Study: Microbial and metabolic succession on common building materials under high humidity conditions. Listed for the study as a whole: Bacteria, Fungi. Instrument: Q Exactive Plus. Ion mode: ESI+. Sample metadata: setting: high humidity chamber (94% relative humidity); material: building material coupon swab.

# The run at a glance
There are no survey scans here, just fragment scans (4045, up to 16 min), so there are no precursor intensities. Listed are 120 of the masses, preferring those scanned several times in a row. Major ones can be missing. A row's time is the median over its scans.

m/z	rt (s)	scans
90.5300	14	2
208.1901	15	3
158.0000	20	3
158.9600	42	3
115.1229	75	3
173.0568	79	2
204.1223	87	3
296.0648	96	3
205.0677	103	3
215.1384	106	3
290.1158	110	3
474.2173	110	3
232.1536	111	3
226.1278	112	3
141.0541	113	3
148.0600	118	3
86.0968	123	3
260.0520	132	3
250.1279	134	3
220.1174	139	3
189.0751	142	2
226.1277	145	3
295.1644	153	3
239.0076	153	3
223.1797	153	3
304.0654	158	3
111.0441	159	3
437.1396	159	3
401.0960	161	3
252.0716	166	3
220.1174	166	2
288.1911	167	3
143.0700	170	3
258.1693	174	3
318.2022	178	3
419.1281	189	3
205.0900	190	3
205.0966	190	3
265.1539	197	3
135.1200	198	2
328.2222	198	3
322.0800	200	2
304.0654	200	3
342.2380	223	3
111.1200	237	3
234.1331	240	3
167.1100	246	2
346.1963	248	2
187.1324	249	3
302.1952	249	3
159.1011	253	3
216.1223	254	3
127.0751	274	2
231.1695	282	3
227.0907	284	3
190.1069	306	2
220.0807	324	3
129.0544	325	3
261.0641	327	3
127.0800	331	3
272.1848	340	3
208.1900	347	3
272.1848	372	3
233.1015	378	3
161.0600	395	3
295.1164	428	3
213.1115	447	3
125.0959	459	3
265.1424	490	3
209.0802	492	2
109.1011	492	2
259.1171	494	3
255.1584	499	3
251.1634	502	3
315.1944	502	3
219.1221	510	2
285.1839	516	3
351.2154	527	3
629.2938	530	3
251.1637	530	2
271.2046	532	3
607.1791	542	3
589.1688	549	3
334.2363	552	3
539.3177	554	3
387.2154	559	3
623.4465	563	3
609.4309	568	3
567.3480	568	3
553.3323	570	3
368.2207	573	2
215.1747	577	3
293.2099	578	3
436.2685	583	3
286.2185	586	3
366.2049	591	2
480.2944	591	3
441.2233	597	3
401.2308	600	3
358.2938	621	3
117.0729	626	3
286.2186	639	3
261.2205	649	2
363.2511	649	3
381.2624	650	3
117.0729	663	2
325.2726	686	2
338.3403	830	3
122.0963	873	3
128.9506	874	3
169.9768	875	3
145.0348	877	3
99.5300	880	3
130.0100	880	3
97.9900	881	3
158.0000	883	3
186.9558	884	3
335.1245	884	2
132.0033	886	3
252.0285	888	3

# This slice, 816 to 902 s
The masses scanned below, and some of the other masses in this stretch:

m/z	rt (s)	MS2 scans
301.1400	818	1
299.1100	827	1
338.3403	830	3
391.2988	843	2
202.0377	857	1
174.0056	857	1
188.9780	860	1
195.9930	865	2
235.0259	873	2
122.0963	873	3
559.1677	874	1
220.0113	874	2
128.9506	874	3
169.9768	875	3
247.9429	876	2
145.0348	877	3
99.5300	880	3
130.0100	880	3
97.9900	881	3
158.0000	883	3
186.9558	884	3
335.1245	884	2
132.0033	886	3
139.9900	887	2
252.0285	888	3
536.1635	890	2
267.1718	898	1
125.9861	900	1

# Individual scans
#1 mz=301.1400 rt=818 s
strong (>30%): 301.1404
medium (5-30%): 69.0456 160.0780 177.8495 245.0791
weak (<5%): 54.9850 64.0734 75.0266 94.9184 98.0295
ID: [M+Na]+ of C16H22O4; a weak lead is Dibutyl phthalate, CCCCOC(=O)c1ccccc1C(=O)OCCCC or something close to it.

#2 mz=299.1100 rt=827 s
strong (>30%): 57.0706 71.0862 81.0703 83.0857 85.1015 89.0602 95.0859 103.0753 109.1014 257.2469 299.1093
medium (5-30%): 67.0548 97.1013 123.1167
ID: The ion is C12H20NaO7+.
Annotated peaks:
  57.0706 C4H9+
  67.0548 C5H7+
  71.0862 C5H11+
  81.0703 C6H9+
  83.0857 C6H11+
  85.1015 C6H13+
  89.0602 C4H9O2+
  95.0859 C7H11+
  97.1013 C7H13+
  103.0753 C5H11O2+
  109.1014 C8H13+
  123.1167 C9H15+
  299.1093 C12H20NaO7+ precursor

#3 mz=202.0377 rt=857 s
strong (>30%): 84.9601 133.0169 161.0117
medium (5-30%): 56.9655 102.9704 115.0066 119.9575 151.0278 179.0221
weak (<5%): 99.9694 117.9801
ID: Likely calcium adduct ion: CaC6H12NO4+.

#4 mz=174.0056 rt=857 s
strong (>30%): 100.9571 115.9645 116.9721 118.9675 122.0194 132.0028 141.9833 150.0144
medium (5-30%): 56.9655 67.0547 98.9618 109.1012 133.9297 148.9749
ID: Unassigned.

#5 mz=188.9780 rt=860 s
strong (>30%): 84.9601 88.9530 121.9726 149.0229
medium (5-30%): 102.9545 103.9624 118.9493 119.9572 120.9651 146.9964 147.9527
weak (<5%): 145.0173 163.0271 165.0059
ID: Likely inorganic or metal-containing ion.

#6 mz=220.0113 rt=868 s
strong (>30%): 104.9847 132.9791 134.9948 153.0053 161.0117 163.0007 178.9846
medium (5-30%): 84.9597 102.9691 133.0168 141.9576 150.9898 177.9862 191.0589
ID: Tentative formulas, best first: C5H7N3O5P+ 0.32.

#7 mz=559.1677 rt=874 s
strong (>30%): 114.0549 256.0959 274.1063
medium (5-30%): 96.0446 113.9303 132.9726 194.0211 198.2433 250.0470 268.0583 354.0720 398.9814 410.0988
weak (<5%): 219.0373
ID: By mass alone: 114.0549 C5H8NO2+, 96.0446 C5H6NO+.

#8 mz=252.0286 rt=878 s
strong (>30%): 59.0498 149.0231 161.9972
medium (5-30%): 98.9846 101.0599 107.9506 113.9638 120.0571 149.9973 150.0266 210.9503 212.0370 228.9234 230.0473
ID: By mass alone: 101.0599 C5H9O2+, 59.0498 C3H7O+.

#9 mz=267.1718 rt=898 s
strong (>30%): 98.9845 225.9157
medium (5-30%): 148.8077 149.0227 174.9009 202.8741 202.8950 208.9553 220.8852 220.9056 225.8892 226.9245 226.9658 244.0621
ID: The ion is C12H28O4P+.
Structure candidates for C12H27O4P [M+H]+, most likely first:
  Tributyl phosphate, CCCCOP(=O)(OCCCC)OCCCC 13%
  Triisobutyl phosphate, CC(C)COP(=O)(OCC(C)C)OCC(C)C 6%
  other 81%
Annotated peaks:
  98.9845 H4O4P+

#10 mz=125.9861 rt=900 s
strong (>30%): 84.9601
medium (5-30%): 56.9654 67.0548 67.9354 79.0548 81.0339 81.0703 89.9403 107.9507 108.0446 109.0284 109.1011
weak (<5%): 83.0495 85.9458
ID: Likely calcium adduct ion: CaC3H4NO2+. A better scan would help confirm this.

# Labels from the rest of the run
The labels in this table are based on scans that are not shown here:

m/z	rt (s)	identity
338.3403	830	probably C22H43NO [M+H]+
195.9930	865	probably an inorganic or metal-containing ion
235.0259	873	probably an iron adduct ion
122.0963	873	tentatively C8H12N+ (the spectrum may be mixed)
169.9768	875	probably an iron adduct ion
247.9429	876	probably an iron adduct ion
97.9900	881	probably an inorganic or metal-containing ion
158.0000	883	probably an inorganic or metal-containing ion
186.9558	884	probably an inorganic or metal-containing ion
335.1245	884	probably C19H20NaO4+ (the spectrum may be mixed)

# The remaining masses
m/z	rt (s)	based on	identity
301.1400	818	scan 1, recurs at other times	tentatively Dibutyl phthalate or an isomer, C16H22O4 [M+Na]+, usually a lab contaminant (perhaps background, or a peak's tail)
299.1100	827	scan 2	C12H20NaO7+
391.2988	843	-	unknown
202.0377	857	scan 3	probably a calcium adduct ion
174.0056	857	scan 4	unknown
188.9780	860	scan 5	probably an inorganic or metal-containing ion
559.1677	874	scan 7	unknown
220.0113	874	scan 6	unknown
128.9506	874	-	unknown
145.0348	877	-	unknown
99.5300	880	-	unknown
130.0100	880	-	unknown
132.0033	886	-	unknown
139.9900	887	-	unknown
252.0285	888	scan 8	unknown
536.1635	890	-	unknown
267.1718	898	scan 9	C12H28O4P+
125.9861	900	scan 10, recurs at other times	probably a calcium adduct ion (perhaps background, or a peak's tail)